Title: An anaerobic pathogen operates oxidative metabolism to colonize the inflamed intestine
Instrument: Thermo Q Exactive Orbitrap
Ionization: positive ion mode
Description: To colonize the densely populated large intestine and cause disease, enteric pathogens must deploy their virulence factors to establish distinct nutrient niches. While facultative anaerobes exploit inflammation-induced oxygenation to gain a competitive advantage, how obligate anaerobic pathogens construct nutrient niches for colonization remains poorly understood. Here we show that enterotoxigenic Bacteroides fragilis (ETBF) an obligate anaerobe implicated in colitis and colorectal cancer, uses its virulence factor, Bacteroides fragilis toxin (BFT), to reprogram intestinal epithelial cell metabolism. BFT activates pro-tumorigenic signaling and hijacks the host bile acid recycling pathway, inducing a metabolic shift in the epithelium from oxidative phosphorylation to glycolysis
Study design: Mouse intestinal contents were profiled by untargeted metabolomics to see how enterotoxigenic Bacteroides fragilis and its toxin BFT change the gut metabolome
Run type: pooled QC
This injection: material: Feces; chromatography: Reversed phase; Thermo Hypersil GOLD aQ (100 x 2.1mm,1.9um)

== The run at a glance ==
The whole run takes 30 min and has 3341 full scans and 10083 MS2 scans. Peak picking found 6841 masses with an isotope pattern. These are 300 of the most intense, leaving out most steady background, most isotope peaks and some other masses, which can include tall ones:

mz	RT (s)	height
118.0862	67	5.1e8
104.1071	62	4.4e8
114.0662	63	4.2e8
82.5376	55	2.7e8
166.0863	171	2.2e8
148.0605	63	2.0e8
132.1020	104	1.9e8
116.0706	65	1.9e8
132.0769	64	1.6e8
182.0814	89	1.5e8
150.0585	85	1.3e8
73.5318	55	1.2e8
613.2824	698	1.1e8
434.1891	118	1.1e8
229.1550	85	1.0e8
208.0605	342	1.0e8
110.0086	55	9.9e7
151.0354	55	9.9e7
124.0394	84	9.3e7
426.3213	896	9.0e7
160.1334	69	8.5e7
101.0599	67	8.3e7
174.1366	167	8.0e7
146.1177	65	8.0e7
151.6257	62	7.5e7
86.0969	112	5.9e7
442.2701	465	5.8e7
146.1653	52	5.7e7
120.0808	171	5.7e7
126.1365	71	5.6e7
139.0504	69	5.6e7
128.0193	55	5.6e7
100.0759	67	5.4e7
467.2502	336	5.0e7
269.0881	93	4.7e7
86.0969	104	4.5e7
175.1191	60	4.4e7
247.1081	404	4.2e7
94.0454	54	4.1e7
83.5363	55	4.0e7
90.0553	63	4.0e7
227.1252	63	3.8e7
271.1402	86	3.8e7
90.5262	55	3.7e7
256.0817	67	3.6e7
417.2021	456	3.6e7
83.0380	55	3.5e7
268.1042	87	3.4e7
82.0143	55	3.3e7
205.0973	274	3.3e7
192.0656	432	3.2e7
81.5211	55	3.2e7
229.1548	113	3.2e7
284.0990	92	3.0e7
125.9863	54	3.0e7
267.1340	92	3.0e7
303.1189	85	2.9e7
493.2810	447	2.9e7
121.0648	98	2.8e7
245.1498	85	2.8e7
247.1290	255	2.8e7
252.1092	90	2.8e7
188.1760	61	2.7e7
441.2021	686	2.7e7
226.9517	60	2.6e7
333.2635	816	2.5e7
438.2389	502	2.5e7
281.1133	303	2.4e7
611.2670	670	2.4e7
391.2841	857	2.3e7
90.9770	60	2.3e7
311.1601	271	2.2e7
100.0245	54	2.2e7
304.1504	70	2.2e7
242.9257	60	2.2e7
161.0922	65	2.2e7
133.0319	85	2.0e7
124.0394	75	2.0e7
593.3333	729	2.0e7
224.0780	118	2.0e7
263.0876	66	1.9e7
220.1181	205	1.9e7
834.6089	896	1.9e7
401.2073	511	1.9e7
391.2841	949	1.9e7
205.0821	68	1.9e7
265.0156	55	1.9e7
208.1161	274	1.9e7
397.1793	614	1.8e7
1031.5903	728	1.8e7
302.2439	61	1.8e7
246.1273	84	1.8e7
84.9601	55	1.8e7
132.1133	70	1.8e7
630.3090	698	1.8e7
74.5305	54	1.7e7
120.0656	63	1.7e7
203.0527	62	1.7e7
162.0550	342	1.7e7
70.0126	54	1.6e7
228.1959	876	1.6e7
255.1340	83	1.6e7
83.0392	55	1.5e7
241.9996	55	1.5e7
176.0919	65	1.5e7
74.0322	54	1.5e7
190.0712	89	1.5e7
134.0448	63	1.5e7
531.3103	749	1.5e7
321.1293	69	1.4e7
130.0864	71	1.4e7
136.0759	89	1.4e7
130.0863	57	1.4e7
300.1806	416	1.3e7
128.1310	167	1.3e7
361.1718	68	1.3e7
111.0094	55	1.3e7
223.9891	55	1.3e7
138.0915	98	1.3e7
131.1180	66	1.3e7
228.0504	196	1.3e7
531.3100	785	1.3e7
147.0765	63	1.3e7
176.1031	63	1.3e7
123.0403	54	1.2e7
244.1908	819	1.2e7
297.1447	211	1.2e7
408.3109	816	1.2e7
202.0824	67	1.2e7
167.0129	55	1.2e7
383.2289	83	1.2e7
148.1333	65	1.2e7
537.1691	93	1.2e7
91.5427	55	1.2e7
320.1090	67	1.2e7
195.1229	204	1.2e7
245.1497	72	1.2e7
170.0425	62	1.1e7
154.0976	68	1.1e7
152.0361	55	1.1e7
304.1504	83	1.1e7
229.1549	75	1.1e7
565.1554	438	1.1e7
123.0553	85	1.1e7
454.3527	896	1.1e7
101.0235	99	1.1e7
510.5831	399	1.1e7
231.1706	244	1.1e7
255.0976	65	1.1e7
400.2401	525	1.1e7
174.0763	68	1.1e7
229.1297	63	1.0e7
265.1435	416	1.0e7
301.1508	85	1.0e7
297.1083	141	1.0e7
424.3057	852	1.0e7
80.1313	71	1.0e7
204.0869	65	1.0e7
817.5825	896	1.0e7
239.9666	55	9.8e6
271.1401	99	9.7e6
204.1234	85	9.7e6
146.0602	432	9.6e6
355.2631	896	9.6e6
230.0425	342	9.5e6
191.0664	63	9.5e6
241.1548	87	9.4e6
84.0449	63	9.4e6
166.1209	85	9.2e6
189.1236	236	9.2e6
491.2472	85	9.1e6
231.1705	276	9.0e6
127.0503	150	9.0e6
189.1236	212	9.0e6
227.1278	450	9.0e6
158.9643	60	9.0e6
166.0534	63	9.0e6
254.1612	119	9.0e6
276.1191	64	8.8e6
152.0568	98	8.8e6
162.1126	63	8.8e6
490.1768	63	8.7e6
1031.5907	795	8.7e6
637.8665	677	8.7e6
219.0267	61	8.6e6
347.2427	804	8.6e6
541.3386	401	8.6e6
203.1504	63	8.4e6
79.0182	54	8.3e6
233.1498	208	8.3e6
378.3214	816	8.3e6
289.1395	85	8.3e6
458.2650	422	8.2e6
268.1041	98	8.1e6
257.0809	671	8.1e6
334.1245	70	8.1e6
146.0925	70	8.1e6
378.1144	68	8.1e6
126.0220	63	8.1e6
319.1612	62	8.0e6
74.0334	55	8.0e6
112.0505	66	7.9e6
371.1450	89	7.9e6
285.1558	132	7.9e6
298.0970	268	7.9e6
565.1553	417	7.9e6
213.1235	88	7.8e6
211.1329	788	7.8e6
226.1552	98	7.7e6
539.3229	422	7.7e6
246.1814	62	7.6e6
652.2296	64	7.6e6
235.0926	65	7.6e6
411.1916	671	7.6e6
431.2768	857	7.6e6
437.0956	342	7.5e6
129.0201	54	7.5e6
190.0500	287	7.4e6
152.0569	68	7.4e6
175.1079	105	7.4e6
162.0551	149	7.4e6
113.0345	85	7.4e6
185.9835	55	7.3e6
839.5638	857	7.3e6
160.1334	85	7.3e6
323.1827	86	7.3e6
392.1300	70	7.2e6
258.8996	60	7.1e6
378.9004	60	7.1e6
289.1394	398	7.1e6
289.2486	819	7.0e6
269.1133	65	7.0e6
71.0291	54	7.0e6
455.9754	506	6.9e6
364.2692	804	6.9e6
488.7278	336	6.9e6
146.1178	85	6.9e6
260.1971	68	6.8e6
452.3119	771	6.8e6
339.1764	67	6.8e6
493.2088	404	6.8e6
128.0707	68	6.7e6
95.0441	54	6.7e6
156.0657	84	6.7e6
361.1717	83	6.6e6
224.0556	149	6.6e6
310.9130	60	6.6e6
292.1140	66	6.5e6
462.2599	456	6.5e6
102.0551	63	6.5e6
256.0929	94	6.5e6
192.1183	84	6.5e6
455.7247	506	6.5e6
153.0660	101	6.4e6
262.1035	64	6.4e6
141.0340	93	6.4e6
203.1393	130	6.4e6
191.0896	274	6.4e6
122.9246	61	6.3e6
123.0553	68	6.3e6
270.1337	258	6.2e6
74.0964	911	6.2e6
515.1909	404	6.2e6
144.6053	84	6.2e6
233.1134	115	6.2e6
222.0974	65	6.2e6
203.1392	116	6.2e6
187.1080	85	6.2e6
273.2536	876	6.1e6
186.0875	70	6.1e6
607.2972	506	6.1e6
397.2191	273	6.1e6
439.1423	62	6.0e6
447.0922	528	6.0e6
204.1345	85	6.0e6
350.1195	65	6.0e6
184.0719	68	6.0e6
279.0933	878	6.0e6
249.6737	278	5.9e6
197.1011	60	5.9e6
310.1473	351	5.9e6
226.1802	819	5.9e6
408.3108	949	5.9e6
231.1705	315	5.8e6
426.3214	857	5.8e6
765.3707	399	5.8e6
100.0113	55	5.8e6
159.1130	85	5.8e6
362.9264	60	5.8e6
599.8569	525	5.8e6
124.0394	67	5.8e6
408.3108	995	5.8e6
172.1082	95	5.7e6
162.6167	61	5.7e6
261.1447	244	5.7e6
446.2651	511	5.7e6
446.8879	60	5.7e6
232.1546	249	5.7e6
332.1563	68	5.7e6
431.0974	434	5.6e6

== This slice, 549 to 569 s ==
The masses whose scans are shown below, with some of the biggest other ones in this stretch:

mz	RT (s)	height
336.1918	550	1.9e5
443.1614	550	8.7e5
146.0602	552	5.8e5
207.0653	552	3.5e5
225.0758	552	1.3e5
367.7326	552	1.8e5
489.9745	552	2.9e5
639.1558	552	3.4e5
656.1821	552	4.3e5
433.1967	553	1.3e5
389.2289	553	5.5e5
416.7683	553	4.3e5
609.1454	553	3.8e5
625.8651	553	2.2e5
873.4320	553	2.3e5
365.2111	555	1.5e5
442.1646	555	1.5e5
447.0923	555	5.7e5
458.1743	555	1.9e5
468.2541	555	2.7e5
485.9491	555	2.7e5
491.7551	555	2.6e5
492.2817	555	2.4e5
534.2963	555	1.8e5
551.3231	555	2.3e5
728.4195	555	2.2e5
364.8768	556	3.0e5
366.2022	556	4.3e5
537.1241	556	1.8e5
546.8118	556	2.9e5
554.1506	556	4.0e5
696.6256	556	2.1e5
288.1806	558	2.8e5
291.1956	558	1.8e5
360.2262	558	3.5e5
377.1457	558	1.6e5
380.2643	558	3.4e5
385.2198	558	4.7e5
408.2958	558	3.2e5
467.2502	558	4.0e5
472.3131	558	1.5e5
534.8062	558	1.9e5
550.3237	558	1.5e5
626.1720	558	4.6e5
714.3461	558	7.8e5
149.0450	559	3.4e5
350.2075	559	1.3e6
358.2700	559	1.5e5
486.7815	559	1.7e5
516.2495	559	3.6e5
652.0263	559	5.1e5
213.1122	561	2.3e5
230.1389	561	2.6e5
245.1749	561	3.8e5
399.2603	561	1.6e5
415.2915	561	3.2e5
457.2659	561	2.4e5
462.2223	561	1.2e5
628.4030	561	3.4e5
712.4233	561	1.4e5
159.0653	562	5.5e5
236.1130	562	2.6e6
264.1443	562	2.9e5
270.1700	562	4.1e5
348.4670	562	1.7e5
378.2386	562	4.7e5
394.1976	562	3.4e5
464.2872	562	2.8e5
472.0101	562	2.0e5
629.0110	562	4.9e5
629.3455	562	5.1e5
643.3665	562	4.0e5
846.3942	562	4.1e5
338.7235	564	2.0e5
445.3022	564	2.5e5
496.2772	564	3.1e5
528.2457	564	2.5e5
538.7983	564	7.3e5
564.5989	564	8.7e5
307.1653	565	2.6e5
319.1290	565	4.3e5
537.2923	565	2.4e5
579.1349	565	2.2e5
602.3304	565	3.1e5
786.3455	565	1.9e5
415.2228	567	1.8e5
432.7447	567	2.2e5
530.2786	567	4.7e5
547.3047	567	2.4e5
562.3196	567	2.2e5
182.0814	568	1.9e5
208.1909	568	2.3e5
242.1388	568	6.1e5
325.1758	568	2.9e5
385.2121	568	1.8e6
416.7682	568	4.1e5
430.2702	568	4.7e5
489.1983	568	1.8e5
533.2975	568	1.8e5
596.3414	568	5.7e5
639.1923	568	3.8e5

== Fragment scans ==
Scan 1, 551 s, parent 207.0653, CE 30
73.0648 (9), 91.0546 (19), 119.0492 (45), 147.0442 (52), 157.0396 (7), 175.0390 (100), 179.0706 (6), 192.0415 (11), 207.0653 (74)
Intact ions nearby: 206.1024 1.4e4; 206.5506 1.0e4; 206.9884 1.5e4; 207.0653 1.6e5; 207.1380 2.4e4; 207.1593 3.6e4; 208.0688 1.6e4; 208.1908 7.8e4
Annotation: Ion formula C11H11O4+; adduct and structure open. (p = 1.00).
Fragment ions:
- 91.0546 = C7H7+
- 119.0492 = C8H7O+
- 147.0442 = C9H7O2+
- 175.0390 = C10H7O3+
- 179.0706 = C10H11O3+
- 192.0415 = C10H8O4+•
- 207.0653 = C11H11O4+ (precursor)

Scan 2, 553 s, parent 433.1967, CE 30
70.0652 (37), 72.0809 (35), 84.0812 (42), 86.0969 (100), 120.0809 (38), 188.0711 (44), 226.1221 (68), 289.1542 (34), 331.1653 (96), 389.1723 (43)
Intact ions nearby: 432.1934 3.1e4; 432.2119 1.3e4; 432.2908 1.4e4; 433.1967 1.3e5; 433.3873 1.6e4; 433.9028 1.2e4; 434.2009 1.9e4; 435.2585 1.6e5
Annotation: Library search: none. No confident formula. Fragments with one fitting formula: 120.0809 C8H10N+, 86.0969 C5H12N+, 84.0812 C5H10N+, 72.0809 C4H10N+, 70.0652 C4H8N+.

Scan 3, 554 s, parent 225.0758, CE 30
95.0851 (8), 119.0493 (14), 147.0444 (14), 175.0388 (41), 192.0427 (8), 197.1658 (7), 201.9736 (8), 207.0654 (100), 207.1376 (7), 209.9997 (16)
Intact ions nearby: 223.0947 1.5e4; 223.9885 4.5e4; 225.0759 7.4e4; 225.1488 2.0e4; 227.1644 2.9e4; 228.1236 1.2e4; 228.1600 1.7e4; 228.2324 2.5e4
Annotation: C11H12O5, [M+H]+: Sinapic acid or an isomer (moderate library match). COc1cc(C=CC(=O)O)cc(OC)c1O.
Fragment ions:
- 119.0493 = C8H7O+
- 147.0444 = C9H7O2+
- 175.0388 = C10H7O3+
- 207.0654 = C11H11O4+

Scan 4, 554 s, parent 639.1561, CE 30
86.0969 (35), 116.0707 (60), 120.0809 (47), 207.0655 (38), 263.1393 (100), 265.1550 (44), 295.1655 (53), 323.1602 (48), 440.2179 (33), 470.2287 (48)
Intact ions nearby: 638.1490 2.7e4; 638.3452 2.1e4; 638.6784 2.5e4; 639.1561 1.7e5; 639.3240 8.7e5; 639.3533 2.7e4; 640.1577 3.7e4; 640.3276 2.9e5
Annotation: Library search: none. No confident formula. Fragments with one fitting formula: 120.0809 C8H10N+, 116.0707 C5H10NO2+, 86.0969 C5H12N+. The spectrum may be mixed.

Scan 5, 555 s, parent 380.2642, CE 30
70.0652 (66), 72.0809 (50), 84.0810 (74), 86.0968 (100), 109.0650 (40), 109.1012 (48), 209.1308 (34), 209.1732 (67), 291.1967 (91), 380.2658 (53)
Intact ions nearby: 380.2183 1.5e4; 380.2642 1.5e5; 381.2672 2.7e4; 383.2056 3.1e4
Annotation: Ion formula probably C18H38NO7+. (p = 0.67).
Fragment ions:
- 109.0650 = C7H9O+
- 109.1012 = C8H13+
- 291.1967 = C18H27O3+
- 380.2658 = C18H38NO7+ (precursor)

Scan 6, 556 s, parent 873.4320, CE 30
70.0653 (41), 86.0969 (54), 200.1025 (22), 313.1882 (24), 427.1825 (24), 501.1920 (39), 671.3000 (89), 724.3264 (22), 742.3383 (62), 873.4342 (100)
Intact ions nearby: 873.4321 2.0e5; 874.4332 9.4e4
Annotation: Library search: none. No confident formula. Fragments with one fitting formula: 86.0969 C5H12N+, 70.0653 C4H8N+.

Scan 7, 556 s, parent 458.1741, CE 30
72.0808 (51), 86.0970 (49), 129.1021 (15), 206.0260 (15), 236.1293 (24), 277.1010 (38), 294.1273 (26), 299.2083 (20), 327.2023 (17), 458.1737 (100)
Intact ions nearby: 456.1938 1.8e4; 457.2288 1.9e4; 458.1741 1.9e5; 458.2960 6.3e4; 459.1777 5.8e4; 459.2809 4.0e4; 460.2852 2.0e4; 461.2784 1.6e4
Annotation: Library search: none. No confident formula. Fragments with one fitting formula: 129.1021 C6H13N2O+, 86.0970 C5H12N+, 72.0808 C4H10N+.

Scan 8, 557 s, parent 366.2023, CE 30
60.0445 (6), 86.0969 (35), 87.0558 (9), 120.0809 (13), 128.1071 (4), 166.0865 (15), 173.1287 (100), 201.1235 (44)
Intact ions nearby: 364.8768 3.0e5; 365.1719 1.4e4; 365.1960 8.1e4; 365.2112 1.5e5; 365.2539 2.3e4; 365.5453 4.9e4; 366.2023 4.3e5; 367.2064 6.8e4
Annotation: Tentatively Ser-Leu-Phe, CC(C)CC(NC(=O)C(N)CO)C(=O)NC(Cc1ccccc1)C(=O)O or a related isomer (C18H27N3O5, [M+H]+). (p = 0.53).
Candidates for C18H27N3O5 [M+H]+, with the chance of each:
- Ser-Leu-Phe, CC(C)CC(NC(=O)C(N)CO)C(=O)NC(Cc1ccccc1)C(=O)O 0.26
- Ser-Ile-Phe, CCC(C)C(NC(=O)C(N)CO)C(=O)NC(Cc1ccccc1)C(=O)O 0.07
- other 0.67
Fragment ions:
- 60.0445 = C2H6NO+
- 86.0969 = C5H12N+
- 87.0558 = C3H7N2O+
- 120.0809 = C8H10N+
- 128.1071 = C7H14NO+
- 166.0865 = C9H12NO2+
- 173.1287 = C8H17N2O2+
- 201.1235 = C9H17N2O3+

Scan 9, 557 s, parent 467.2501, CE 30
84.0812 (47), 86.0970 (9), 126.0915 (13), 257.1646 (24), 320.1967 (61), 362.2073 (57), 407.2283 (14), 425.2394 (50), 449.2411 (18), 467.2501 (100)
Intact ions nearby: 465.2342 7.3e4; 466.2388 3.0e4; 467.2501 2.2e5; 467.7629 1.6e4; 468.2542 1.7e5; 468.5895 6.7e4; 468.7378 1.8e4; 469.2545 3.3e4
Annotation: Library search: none. No confident formula. Losses from the precursor: C2H2O to 425.2394, C2H4O2 to 407.2283. Fragments with one fitting formula: 126.0915 C7H12NO+, 86.0970 C5H12N+, 84.0812 C5H10N+.

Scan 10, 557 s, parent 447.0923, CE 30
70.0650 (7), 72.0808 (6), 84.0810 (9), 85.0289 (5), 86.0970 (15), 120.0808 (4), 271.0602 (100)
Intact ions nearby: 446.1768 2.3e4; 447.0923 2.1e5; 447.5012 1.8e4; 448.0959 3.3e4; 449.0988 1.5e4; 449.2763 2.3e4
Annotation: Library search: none. No confident formula. Losses from the precursor: C6H8O6 to 271.0602. Fragments with one fitting formula: 86.0970 C5H12N+, 84.0810 C5H10N+, 72.0808 C4H10N+, 70.0650 C4H8N+.

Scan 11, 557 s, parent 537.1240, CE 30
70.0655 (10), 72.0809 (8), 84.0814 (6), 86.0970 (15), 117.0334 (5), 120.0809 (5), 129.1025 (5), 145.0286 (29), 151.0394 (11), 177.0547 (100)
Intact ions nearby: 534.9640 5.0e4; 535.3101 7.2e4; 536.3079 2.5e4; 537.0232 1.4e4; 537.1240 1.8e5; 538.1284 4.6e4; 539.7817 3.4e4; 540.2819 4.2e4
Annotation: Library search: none. No confident formula. Fragments with one fitting formula: 129.1025 C6H13N2O+, 120.0809 C8H10N+, 86.0970 C5H12N+, 72.0809 C4H10N+, 70.0655 C4H8N+.

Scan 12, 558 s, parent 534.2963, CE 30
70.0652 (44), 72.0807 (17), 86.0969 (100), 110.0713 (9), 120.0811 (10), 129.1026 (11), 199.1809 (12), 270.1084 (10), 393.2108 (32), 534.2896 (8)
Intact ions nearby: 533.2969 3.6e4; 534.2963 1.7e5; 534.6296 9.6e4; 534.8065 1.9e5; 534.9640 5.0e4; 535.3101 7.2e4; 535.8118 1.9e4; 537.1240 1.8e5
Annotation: Ion formula probably C31H40N3O5+. This ion alone may not settle the call. (p = 0.75) The spectrum may be mixed.
Fragment ions:
- 70.0652 = C4H8N+
- 72.0807 = C4H10N+
- 86.0969 = C5H12N+
- 110.0713 = C5H8N3+
- 120.0811 = C8H10N+
- 129.1026 = C6H13N2O+
- 199.1809 = C11H23N2O+
- 270.1084 = C11H16N3O5+

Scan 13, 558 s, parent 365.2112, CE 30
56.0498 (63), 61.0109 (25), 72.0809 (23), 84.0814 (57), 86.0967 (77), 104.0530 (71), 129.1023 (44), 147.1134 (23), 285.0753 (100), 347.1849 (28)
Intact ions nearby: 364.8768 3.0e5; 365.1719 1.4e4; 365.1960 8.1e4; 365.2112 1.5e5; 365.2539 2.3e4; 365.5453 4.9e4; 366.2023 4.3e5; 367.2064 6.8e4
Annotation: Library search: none. No confident formula. Fragments with one fitting formula: 147.1134 C6H15N2O2+, 129.1023 C6H13N2O+, 86.0967 C5H12N+, 84.0814 C5H10N+, 72.0809 C4H10N+, 56.0498 C3H6N+. The spectrum may be mixed.

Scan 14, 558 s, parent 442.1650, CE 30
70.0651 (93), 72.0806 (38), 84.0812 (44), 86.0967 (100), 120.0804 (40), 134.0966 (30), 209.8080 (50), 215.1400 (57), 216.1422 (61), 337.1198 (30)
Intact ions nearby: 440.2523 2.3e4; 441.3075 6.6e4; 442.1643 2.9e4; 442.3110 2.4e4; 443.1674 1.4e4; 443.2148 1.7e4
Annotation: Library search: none. No confident formula. Fragments with one fitting formula: 134.0966 C9H12N+, 120.0804 C8H10N+, 86.0967 C5H12N+, 84.0812 C5H10N+, 72.0806 C4H10N+, 70.0651 C4H8N+.

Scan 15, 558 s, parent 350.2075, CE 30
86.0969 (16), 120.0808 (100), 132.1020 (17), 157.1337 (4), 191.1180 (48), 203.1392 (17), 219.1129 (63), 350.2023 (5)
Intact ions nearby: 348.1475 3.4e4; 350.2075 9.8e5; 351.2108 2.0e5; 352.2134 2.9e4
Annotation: Likely formula C18H27N3O4 ([M+H]+, ion C18H28N3O4+). (p = 0.97).
Candidates for C18H27N3O4 [M+H]+, with the chance of each:
- Ala-Phe-Leu, CC(C)CC(NC(=O)C(Cc1ccccc1)NC(=O)C(C)N)C(=O)O 0.16
- Ala-Phe-Ile, CCC(C)C(NC(=O)C(Cc1ccccc1)NC(=O)C(C)N)C(=O)O 0.12
- other 0.72
Fragment ions:
- 86.0969 = C5H12N+
- 120.0808 = C8H10N+
- 132.1020 = C6H14NO2+
- 157.1337 = C8H17N2O+
- 191.1180 = C11H15N2O+
- 203.1392 = C9H19N2O3+
- 219.1129 = C12H15N2O2+

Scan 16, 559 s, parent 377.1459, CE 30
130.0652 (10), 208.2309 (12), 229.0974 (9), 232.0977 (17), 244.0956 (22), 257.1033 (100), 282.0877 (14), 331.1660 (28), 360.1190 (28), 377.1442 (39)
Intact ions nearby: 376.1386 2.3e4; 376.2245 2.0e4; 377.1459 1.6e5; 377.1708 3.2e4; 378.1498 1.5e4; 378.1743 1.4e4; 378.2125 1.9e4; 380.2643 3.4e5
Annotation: Likely Riboflavin, Cc1cc2nc3c(=O)[nH]c(=O)nc-3n(CC(O)C(O)C(O)CO)c2cc1C (C17H20N4O6, [M+H]+). (p = 0.78).
Candidates for C17H20N4O6 [M+H]+, with the chance of each:
- Riboflavin, Cc1cc2nc3c(=O)[nH]c(=O)nc-3n(CC(O)C(O)C(O)CO)c2cc1C 0.78
- other 0.22
Fragment ions:
- 130.0652 = C9H8N+
- 229.0974 = C13H13N2O2+
- 232.0977 = C13H14NO3+
- 244.0956 = C12H12N4O2+•
- 257.1033 = C13H13N4O2+ (piece *Cn1c2nc(=O)[nH]c(=O)c-2nc2cc(C)c(C)cc21)
- 282.0877 = C15H12N3O3+
- 360.1190 = C17H18N3O6+
- 377.1442 = C17H21N4O6+ (precursor)

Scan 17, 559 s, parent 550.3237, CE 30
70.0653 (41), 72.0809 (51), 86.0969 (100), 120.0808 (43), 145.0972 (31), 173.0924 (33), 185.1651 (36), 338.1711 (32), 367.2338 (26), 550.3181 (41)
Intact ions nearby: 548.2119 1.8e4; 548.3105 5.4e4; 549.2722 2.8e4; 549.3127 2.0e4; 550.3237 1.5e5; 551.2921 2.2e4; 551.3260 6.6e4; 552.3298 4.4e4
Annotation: Likely formula C27H43N5O7 ([M+H]+, ion C27H44N5O7+). (p = 0.73).
Fragment ions:
- 70.0653 = C4H8N+
- 72.0809 = C4H10N+
- 86.0969 = C5H12N+
- 120.0808 = C8H10N+
- 145.0972 = C6H13N2O2+
- 173.0924 = C7H13N2O3+
- 185.1651 = C10H21N2O+
- 338.1711 = C16H24N3O5+
- 367.2338 = C18H31N4O4+
- 550.3181 = C27H44N5O7+ (precursor)

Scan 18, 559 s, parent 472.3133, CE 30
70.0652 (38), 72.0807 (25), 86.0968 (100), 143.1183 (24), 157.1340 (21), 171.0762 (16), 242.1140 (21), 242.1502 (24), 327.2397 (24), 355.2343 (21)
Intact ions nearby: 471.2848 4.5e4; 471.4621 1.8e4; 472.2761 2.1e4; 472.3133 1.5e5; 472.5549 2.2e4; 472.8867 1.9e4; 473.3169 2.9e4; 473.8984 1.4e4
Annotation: Ion formula probably C22H42N5O6+. (p = 0.81).
Fragment ions:
- 70.0652 = C4H8N+
- 72.0807 = C4H10N+
- 86.0968 = C5H12N+
- 143.1183 = C7H15N2O+
- 157.1340 = C8H17N2O+
- 171.0762 = C7H11N2O3+
- 242.1140 = C10H16N3O4+
- 242.1502 = C11H20N3O3+
- 327.2397 = C16H31N4O3+
- 355.2343 = C17H31N4O4+

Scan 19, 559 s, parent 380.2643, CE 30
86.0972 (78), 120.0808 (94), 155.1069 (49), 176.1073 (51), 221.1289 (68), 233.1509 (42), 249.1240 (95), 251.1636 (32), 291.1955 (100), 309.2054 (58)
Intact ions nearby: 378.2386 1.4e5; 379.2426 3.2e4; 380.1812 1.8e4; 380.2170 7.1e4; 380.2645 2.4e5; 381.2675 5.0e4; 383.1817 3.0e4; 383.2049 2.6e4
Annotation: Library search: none. No confident formula. Fragments with one fitting formula: 155.1069 C9H15O2+, 120.0808 C8H10N+.

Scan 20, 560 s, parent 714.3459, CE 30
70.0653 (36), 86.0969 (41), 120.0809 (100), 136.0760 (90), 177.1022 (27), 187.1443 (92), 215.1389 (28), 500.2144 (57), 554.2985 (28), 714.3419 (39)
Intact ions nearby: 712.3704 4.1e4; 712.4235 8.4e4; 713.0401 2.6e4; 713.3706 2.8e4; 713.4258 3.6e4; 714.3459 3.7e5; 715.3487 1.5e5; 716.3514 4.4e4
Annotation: Likely formula C34H47N7O10 ([M+H]+, ion C34H48N7O10+). (p = 0.95).
Candidates for C34H47N7O10 [M+H]+, with the chance of each:
- CC(C)CC(NC(=O)C(N)C(C)O)C(=O)NC(Cc1ccc(O)cc1)C(=O)NCC(=O)NC(Cc1ccccc1)C(=O)NC(CC(N)=O)C(=O)O (in silico) 0.17
- other 0.83
Fragment ions:
- 70.0653 = C4H8N+
- 86.0969 = C5H12N+
- 120.0809 = C8H10N+
- 136.0760 = C8H10NO+
- 177.1022 = C10H13N2O+
- 187.1443 = C9H19N2O2+
- 215.1389 = C10H19N2O3+
- 500.2144 = C24H30N5O7+
- 554.2985 = C29H40N5O6+
- 714.3419 = C34H48N7O10+ (precursor)

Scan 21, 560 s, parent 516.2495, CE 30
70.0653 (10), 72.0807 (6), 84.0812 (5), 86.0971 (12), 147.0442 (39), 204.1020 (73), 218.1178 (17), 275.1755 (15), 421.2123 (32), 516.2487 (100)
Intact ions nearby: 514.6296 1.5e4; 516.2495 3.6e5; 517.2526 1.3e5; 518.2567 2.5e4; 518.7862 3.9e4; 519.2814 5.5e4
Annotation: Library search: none. Tentative formulas, best first: C30H34N3O5+ 0.60. Top candidate: [M+H]+ of C30H33N3O5. Assuming C30H34N3O5+: assigned product ions: 421.2123 C25H29N2O4+, 275.1755 C16H23N2O2+, 218.1178 C13H16NO2+, 204.1020 C12H14NO2+, 147.0442 C9H7O2+, 86.0971 C5H12N+, 84.0812 C5H10N+, 72.0807 C4H10N+, 70.0653 C4H8N+.

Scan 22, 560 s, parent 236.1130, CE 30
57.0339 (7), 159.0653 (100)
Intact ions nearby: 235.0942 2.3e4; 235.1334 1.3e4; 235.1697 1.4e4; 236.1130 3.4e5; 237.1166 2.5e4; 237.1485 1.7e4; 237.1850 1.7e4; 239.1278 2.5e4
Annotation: Ion formula C9H18NO6+; adduct and structure open. (p = 1.00).
Fragment ions:
- 57.0339 = C3H5O+
- 159.0653 = C7H11O4+

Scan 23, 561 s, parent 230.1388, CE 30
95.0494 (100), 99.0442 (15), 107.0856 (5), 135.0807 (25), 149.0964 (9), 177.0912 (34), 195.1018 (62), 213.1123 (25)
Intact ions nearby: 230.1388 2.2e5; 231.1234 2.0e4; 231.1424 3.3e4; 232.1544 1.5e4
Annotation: Ion formula C11H20NO4+; adduct and structure open. (p = 1.00).
Fragment ions:
- 95.0494 = C6H7O+
- 99.0442 = C5H7O2+
- 107.0856 = C8H11+
- 135.0807 = C9H11O+
- 149.0964 = C10H13O+
- 177.0912 = C11H13O2+
- 195.1018 = C11H15O3+
- 213.1123 = C11H17O4+

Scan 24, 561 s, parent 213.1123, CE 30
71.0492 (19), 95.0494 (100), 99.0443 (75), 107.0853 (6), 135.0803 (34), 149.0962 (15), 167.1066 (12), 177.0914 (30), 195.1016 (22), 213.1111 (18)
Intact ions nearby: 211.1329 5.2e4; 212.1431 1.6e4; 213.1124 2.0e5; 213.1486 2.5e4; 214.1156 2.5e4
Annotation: Appears at about the same time as scan 23, which has this ion among its fragments, so it may be a piece broken off in the ion source. From this scan alone: Ion formula C11H17O4+; adduct and structure open. (p = 1.00).
Fragment ions:
- 71.0492 = C4H7O+
- 95.0494 = C6H7O+
- 99.0443 = C5H7O2+
- 107.0853 = C8H11+
- 135.0803 = C9H11O+
- 149.0962 = C10H13O+
- 167.1066 = C10H15O2+
- 177.0914 = C11H13O2+
- 195.1016 = C11H15O3+
- 213.1111 = C11H17O4+ (precursor)

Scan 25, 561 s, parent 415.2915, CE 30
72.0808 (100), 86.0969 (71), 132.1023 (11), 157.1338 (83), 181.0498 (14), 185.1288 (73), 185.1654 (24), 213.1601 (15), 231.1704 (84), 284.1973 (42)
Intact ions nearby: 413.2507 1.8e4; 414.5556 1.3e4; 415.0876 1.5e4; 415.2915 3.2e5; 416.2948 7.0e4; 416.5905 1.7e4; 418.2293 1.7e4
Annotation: Likely formula C20H38N4O5 ([M+H]+, ion C20H39N4O5+). (p = 0.99). Likely class: Polypeptides.
Candidates for C20H38N4O5 [M+H]+, with the chance of each:
- CCC(C)C(NC(=O)C(NC(=O)C(NC(=O)C(C)N)C(C)CC)C(C)C)C(=O)O (in silico) 0.07
- CCC(C)C(NC(=O)C(C)N)C(=O)NC(C(=O)NC(CC(C)C)C(=O)O)C(C)C (in silico) 0.03
- other 0.90
Fragment ions:
- 72.0808 = C4H10N+
- 86.0969 = C5H12N+
- 132.1023 = C6H14NO2+
- 157.1338 = C8H17N2O+
- 181.0498 = C9H9O4+
- 185.1288 = C9H17N2O2+
- 185.1654 = C10H21N2O+
- 213.1601 = C11H21N2O2+
- 231.1704 = C11H23N2O3+
- 284.1973 = C14H26N3O3+

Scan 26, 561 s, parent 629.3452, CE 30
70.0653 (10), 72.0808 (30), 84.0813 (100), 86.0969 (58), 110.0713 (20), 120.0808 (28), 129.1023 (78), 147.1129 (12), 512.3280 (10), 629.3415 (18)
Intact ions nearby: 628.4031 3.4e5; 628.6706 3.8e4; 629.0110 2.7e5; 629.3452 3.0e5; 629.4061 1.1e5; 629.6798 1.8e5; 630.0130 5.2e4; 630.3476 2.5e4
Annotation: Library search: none. Tentative formulas, best first: C35H45N6O5+ 0.12. Fragments with one fitting formula: 147.1129 C6H15N2O2+, 129.1023 C6H13N2O+, 120.0808 C8H10N+, 110.0713 C5H8N3+, 86.0969 C5H12N+, 84.0813 C5H10N+, 72.0808 C4H10N+, 70.0653 C4H8N+. The spectrum may be mixed.

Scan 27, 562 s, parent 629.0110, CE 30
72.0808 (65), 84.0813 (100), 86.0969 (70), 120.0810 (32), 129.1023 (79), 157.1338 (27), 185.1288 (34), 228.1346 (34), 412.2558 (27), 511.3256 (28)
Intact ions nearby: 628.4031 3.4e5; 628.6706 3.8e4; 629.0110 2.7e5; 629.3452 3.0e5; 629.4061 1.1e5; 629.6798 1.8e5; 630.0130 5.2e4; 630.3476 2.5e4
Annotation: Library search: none. No confident formula. Fragments with one fitting formula: 157.1338 C8H17N2O+, 129.1023 C6H13N2O+, 120.0810 C8H10N+, 86.0969 C5H12N+, 84.0813 C5H10N+, 72.0808 C4H10N+. The spectrum may be mixed.

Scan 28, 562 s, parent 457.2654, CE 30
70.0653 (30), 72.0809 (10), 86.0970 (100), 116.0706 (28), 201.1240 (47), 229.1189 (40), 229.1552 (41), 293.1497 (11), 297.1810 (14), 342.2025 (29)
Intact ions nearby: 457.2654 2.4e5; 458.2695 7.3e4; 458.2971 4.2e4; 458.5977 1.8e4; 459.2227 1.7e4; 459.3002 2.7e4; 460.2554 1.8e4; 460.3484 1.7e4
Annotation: Likely formula C21H36N4O7 ([M+H]+, ion C21H37N4O7+). (p = 0.98).
Fragment ions:
- 70.0653 = C4H8N+
- 72.0809 = C4H10N+
- 86.0970 = C5H12N+
- 116.0706 = C5H10NO2+
- 201.1240 = C9H17N2O3+
- 229.1189 = C10H17N2O4+
- 229.1552 = C11H21N2O3+
- 293.1497 = C15H21N2O4+
- 297.1810 = C15H25N2O4+
- 342.2025 = C16H28N3O5+

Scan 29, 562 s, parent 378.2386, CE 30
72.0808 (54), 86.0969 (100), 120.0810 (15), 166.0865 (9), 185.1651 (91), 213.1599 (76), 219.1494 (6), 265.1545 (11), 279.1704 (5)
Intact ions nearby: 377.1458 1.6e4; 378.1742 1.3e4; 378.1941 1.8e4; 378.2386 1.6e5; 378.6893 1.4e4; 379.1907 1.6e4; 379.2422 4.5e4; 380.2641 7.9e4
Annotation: Tentatively Ile-Val-Phe, CCC(C)C(N)C(=O)NC(C(=O)NC(Cc1ccccc1)C(=O)O)C(C)C or a related isomer (C20H31N3O4, [M+H]+). (p = 0.53). Likely class: Polypeptides.
Candidates for C20H31N3O4 [M+H]+, with the chance of each:
- Ile-Val-Phe, CCC(C)C(N)C(=O)NC(C(=O)NC(Cc1ccccc1)C(=O)O)C(C)C 0.26
- Leu-Val-Phe, CC(C)CC(N)C(=O)NC(C(=O)NC(Cc1ccccc1)C(=O)O)C(C)C 0.04
- Val-Ile-Phe, CCC(C)C(NC(=O)C(N)C(C)C)C(=O)NC(Cc1ccccc1)C(=O)O 0.03
- other 0.67
Fragment ions:
- 72.0808 = C4H10N+
- 86.0969 = C5H12N+
- 120.0810 = C8H10N+
- 166.0865 = C9H12NO2+
- 185.1651 = C10H21N2O+
- 213.1599 = C11H21N2O2+
- 219.1494 = C13H19N2O+
- 265.1545 = C14H21N2O3+
- 279.1704 = C15H23N2O3+

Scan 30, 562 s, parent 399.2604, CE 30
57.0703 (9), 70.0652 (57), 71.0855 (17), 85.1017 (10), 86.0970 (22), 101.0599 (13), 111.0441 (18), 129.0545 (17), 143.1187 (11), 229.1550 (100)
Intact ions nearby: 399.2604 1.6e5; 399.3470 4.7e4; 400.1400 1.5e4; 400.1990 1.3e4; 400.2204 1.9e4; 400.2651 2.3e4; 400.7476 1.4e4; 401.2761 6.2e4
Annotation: Tentatively CCC(C)C(NC(=O)C1CCCN1C(=O)C(NC(=O)C(C)N)C(C)C)C(=O)O or a related isomer (C19H34N4O5, [M+H]+). (p = 0.52).
Candidates for C19H34N4O5 [M+H]+, with the chance of each:
- CCC(C)C(NC(=O)C1CCCN1C(=O)C(NC(=O)C(C)N)C(C)C)C(=O)O 0.36
- CC(C)CC(NC(=O)C1CCCN1C(=O)C(NC(=O)C(C)N)C(C)C)C(=O)O (in silico) 0.03
- other 0.61
Fragment ions:
- 57.0703 = C4H9+
- 70.0652 = C4H8N+
- 71.0855 = C5H11+
- 85.1017 = C6H13+
- 86.0970 = C5H12N+
- 101.0599 = C5H9O2+
- 111.0441 = C6H7O2+
- 129.0545 = C6H9O3+
- 143.1187 = C7H15N2O+
- 229.1550 = C11H21N2O3+

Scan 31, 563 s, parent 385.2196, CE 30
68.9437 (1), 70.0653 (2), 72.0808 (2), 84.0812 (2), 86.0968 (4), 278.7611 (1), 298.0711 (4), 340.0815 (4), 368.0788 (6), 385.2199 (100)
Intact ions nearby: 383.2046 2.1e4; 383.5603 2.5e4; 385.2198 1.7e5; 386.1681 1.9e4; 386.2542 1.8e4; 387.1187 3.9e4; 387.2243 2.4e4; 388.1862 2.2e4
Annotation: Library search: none. No confident formula. Fragments with one fitting formula: 86.0968 C5H12N+, 84.0812 C5H10N+, 72.0808 C4H10N+, 70.0653 C4H8N+.

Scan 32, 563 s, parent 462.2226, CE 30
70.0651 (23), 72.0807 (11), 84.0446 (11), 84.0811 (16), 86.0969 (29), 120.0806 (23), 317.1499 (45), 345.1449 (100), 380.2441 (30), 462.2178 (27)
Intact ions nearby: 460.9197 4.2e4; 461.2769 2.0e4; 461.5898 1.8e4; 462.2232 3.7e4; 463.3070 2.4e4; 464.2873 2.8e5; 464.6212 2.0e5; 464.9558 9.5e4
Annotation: Ion formula probably C21H33N3NaO7+. This ion alone may not settle the call. (p = 0.87).
Fragment ions:
- 70.0651 = C4H8N+
- 72.0807 = C4H10N+
- 84.0446 = C4H6NO+
- 84.0811 = C5H10N+
- 86.0969 = C5H12N+
- 120.0806 = C8H10N+
- 317.1499 = C17H21N2O4+
- 345.1449 = C18H21N2O5+
- 462.2178 = C21H33N3NaO7+ (precursor)

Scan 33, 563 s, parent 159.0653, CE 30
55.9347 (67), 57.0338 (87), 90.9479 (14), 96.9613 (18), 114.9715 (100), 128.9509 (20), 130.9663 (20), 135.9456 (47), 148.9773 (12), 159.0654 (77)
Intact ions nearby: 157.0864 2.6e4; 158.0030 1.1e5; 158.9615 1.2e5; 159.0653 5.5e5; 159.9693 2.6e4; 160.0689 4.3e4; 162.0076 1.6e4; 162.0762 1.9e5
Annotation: Elutes with scan 22, which has this ion among its fragments, so it may be a piece broken off in the ion source. Going by this scan only: Ion formula C7H11O4+; adduct and structure open. May be an in-source fragment. Much of the strong signal is not assigned to this ion.

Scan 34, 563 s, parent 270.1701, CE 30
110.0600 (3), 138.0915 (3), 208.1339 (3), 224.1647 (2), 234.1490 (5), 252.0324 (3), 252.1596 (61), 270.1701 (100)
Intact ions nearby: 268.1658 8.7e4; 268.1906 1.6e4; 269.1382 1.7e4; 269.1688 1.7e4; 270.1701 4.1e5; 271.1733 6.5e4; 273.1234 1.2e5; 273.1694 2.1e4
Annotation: Likely formula C14H23NO4 ([M+H]+, ion C14H24NO4+). (p = 0.86).
Candidates for C14H23NO4 [M+H]+, with the chance of each:
- O=C(O)CCCCCCCC(=O)C=CC=NCCO 0.28
- CCCCCCCC(=O)C1=C(O)C(CCO)NC1=O 0.05
- other 0.67
Fragment ions:
- 110.0600 = C6H8NO+
- 138.0915 = C8H12NO+
- 208.1339 = C12H18NO2+
- 224.1647 = C13H22NO2+
- 234.1490 = C14H20NO2+
- 252.1596 = C14H22NO3+
- 270.1701 = C14H24NO4+ (precursor)

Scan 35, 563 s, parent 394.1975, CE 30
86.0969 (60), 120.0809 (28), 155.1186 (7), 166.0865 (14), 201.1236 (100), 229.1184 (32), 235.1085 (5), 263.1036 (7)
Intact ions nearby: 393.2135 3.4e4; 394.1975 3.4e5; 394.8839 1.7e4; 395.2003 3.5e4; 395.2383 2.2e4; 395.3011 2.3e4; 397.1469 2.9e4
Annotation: Tentatively Asp-Ile-Phe, CCC(C)C(NC(=O)C(N)CC(=O)O)C(=O)NC(Cc1ccccc1)C(=O)O or a related isomer (C19H27N3O6, [M+H]+). (p = 0.51).
Fragment ions:
- 86.0969 = C5H12N+
- 120.0809 = C8H10N+
- 155.1186 = C8H15N2O+
- 166.0865 = C9H12NO2+
- 201.1236 = C9H17N2O3+
- 229.1184 = C10H17N2O4+
- 235.1085 = C12H15N2O3+
- 263.1036 = C13H15N2O4+

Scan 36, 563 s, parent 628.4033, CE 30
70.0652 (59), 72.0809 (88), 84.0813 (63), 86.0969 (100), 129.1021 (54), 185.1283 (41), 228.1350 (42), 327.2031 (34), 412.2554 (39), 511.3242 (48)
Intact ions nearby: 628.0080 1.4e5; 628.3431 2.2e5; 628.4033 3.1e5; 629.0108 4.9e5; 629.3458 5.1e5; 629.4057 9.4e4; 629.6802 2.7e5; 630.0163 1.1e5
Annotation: Likely formula C29H53N7O8 ([M+H]+, ion C29H54N7O8+). (p = 0.94).
Fragment ions:
- 70.0652 = C4H8N+
- 72.0809 = C4H10N+
- 84.0813 = C5H10N+
- 86.0969 = C5H12N+
- 129.1021 = C6H13N2O+
- 185.1283 = C9H17N2O2+
- 228.1350 = C10H18N3O3+
- 327.2031 = C15H27N4O4+
- 412.2554 = C19H34N5O5+
- 511.3242 = C24H43N6O6+

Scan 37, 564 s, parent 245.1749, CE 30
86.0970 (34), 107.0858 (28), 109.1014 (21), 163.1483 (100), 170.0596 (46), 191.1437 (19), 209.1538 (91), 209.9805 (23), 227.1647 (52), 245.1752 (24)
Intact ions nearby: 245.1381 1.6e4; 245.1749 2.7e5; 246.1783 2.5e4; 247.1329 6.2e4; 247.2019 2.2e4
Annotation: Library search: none. No confident formula. Losses from the precursor: H2O to 227.1647, 2 H2O to 209.1538, 3 H2O to 191.1437. Fragments with one fitting formula: 109.1014 C8H13+, 86.0970 C5H12N+.

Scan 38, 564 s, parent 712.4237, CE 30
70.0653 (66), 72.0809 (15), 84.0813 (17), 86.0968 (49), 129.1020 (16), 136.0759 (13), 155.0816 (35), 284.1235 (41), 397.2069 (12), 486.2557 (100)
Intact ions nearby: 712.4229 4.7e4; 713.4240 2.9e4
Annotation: Likely formula C33H57N7O10 ([M+H]+, ion C33H58N7O10+). (p = 0.81).
Fragment ions:
- 70.0653 = C4H8N+
- 72.0809 = C4H10N+
- 84.0813 = C5H10N+
- 86.0968 = C5H12N+
- 129.1020 = C6H13N2O+
- 136.0759 = C8H10NO+
- 155.0816 = C7H11N2O2+
- 284.1235 = C12H18N3O5+
- 397.2069 = C17H33O10+
- 486.2557 = C21H36N5O8+

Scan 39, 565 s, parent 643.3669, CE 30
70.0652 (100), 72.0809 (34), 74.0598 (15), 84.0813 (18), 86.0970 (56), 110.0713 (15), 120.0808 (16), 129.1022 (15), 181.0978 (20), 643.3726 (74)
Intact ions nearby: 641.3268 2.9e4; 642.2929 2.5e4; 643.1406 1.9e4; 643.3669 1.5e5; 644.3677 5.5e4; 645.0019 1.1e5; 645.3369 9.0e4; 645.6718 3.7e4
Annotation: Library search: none. Tentative formulas, best first: C29H51N6O10+ 0.34. Fragments with one fitting formula: 129.1022 C6H13N2O+, 120.0808 C8H10N+, 110.0713 C5H8N3+, 86.0970 C5H12N+, 84.0813 C5H10N+, 74.0598 C3H8NO+, 72.0809 C4H10N+, 70.0652 C4H8N+.

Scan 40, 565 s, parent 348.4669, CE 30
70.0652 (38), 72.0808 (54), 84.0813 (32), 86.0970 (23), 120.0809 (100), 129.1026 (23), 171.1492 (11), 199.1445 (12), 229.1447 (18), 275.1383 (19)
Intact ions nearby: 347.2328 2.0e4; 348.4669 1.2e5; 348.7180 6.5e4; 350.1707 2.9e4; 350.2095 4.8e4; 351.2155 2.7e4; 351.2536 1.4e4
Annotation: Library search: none. No confident formula. Fragments with one fitting formula: 129.1026 C6H13N2O+, 120.0809 C8H10N+, 86.0970 C5H12N+, 84.0813 C5H10N+, 72.0808 C4H10N+, 70.0652 C4H8N+.

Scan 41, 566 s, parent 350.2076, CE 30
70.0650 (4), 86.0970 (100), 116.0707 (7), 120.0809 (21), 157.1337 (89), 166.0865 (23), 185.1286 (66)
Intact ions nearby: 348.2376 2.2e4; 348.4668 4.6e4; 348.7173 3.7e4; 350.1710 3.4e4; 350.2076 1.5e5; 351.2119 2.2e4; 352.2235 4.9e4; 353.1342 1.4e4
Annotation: Tentatively Ile-Ala-Phe, CCC(C)C(N)C(=O)NC(C)C(=O)NC(Cc1ccccc1)C(=O)O or a related isomer (C18H27N3O4, [M+H]+). (p = 0.53). Likely class: Polypeptides.
Candidates for C18H27N3O4 [M+H]+, with the chance of each:
- Ile-Ala-Phe, CCC(C)C(N)C(=O)NC(C)C(=O)NC(Cc1ccccc1)C(=O)O 0.42
- Leu-Ala-Phe, CC(C)CC(N)C(=O)NC(C)C(=O)NC(Cc1ccccc1)C(=O)O 0.06
- other 0.52
Fragment ions:
- 70.0650 = C4H8N+
- 86.0970 = C5H12N+
- 116.0707 = C5H10NO2+
- 120.0809 = C8H10N+
- 157.1337 = C8H17N2O+
- 166.0865 = C9H12NO2+
- 185.1286 = C9H17N2O2+

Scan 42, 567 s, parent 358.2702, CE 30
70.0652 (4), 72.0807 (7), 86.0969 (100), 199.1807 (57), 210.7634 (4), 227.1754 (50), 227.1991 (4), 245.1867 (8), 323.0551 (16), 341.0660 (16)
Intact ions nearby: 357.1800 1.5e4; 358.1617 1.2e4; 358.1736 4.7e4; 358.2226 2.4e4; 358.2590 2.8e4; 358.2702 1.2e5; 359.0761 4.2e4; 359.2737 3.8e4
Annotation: Likely formula C18H35N3O4 ([M+H]+, ion C18H36N3O4+). (p = 0.96).
Candidates for C18H35N3O4 [M+H]+, with the chance of each:
- Leu-leu-leu, CC(C)CC(N)C(=O)NC(CC(C)C)C(=O)NC(CC(C)C)C(=O)O 0.15
- Ile-Ile-Ile, CCC(C)C(N)C(=O)NC(C(=O)NC(C(=O)O)C(C)CC)C(C)CC 0.04
- other 0.81
Fragment ions:
- 70.0652 = C4H8N+
- 72.0807 = C4H10N+
- 86.0969 = C5H12N+
- 199.1807 = C11H23N2O+
- 227.1754 = C12H23N2O2+
- 245.1867 = C12H25N2O3+

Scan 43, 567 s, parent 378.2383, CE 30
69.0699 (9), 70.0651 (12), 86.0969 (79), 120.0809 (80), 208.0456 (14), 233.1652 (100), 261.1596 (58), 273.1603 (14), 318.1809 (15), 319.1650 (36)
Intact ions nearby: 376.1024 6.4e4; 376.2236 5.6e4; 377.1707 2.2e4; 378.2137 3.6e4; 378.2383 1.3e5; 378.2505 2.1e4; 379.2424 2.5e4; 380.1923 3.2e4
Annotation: Tentatively Ile-Phe-Val, CCC(C)C(N)C(=O)NC(Cc1ccccc1)C(=O)NC(C(=O)O)C(C)C or a related isomer (C20H31N3O4, [M+H]+). (p = 0.53).
Fragment ions:
- 69.0699 = C5H9+
- 70.0651 = C4H8N+
- 86.0969 = C5H12N+
- 120.0809 = C8H10N+
- 233.1652 = C14H21N2O+
- 261.1596 = C15H21N2O2+
- 273.1603 = C16H21N2O2+
- 318.1809 = C17H24N3O3+
- 319.1650 = C17H23N2O4+

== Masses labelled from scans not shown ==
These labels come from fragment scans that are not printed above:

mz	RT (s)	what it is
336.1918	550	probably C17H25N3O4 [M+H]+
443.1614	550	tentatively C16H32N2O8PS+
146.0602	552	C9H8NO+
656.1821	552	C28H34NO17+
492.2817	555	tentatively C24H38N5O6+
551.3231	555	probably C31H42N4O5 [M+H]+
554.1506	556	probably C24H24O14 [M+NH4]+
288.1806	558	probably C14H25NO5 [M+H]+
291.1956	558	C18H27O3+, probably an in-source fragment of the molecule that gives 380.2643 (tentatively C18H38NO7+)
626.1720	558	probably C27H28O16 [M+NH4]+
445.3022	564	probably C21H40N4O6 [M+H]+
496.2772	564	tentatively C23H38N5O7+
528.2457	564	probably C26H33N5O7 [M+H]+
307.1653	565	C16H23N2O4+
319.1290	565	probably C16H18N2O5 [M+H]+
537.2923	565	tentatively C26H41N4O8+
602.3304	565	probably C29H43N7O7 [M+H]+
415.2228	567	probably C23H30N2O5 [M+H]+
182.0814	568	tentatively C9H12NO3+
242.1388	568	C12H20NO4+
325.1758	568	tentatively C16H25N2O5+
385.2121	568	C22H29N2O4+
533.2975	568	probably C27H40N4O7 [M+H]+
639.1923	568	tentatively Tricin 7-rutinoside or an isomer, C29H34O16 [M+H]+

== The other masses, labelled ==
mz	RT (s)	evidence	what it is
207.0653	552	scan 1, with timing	probably [M+H-H2O]+ of the molecule that gives 225.0758 (tentatively Sinapic acid or an isomer)
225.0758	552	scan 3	tentatively Sinapic acid or an isomer, C11H12O5 [M+H]+
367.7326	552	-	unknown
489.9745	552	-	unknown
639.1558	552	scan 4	unknown
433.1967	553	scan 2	unknown
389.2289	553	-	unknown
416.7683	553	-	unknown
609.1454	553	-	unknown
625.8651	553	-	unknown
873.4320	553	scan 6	unknown
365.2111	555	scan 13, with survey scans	probably an isotope peak of 364.8768
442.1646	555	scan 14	unknown
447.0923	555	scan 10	unknown
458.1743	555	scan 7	unknown
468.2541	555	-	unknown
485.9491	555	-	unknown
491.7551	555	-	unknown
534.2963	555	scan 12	tentatively C31H40N3O5+ (the spectrum may be mixed)
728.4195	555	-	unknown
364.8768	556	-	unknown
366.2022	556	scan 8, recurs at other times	tentatively Ser-Leu-Phe or an isomer, C18H27N3O5 [M+H]+ (perhaps background, or a peak's tail)
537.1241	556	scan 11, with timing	probably [M+H]+ of the molecule that gives 554.1506 (C24H24O14)
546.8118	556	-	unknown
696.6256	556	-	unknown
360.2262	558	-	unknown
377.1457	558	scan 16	likely Riboflavin, C17H20N4O6 [M+H]+
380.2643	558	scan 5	tentatively C18H38NO7+
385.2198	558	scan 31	unknown
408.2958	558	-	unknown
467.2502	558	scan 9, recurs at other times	unknown (perhaps background, or a peak's tail)
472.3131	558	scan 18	tentatively C22H42N5O6+
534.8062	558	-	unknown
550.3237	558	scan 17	probably C27H43N5O7 [M+H]+
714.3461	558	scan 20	probably C34H47N7O10 [M+H]+
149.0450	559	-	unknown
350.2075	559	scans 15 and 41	tentatively Ile-Ala-Phe or an isomer, C18H27N3O4 [M+H]+
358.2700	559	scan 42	probably C18H35N3O4 [M+H]+
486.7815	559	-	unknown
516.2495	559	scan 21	unknown
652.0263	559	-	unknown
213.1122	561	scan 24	C11H17O4+
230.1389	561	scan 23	C11H20NO4+
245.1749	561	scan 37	unknown
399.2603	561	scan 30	tentatively CCC(C)C(NC(=O)C1CCCN1C(=O)C(NC(=O)C(C)N)C(C)C)C(=O)O or an isomer, C19H34N4O5 [M+H]+
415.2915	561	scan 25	probably C20H38N4O5 [M+H]+
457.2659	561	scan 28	probably C21H36N4O7 [M+H]+
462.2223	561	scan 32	tentatively C21H33N3NaO7+
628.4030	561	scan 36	probably C29H53N7O8 [M+H]+
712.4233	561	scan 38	probably C33H57N7O10 [M+H]+
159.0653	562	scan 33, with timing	C7H11O4+, probably an in-source fragment of the molecule that gives 236.1130 (C9H18NO6+)
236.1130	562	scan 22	C9H18NO6+
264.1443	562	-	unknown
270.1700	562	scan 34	probably C14H23NO4 [M+H]+
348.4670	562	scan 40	unknown
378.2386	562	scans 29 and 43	tentatively Ile-Val-Phe or an isomer, C20H31N3O4 [M+H]+
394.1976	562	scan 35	tentatively Asp-Ile-Phe or an isomer, C19H27N3O6 [M+H]+
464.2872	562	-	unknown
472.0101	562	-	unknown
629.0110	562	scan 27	unknown
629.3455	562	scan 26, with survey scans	probably an isotope peak of 629.0110
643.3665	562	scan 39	unknown
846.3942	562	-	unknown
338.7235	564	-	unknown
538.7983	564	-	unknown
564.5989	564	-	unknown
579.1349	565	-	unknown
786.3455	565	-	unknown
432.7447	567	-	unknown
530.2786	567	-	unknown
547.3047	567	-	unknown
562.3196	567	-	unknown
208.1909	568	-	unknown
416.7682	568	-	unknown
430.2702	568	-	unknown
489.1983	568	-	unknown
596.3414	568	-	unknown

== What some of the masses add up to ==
- At 552 s, 2 masses probably come from one molecule, tentatively Sinapic acid or an isomer (C11H12O5): 225.0758 [M+H]+ and 207.0653 [M+H-H2O]+.
- At 556 s, 2 masses probably come from one molecule, C24H24O14: 554.1506 [M+NH4]+ and 537.1241 [M+H]+.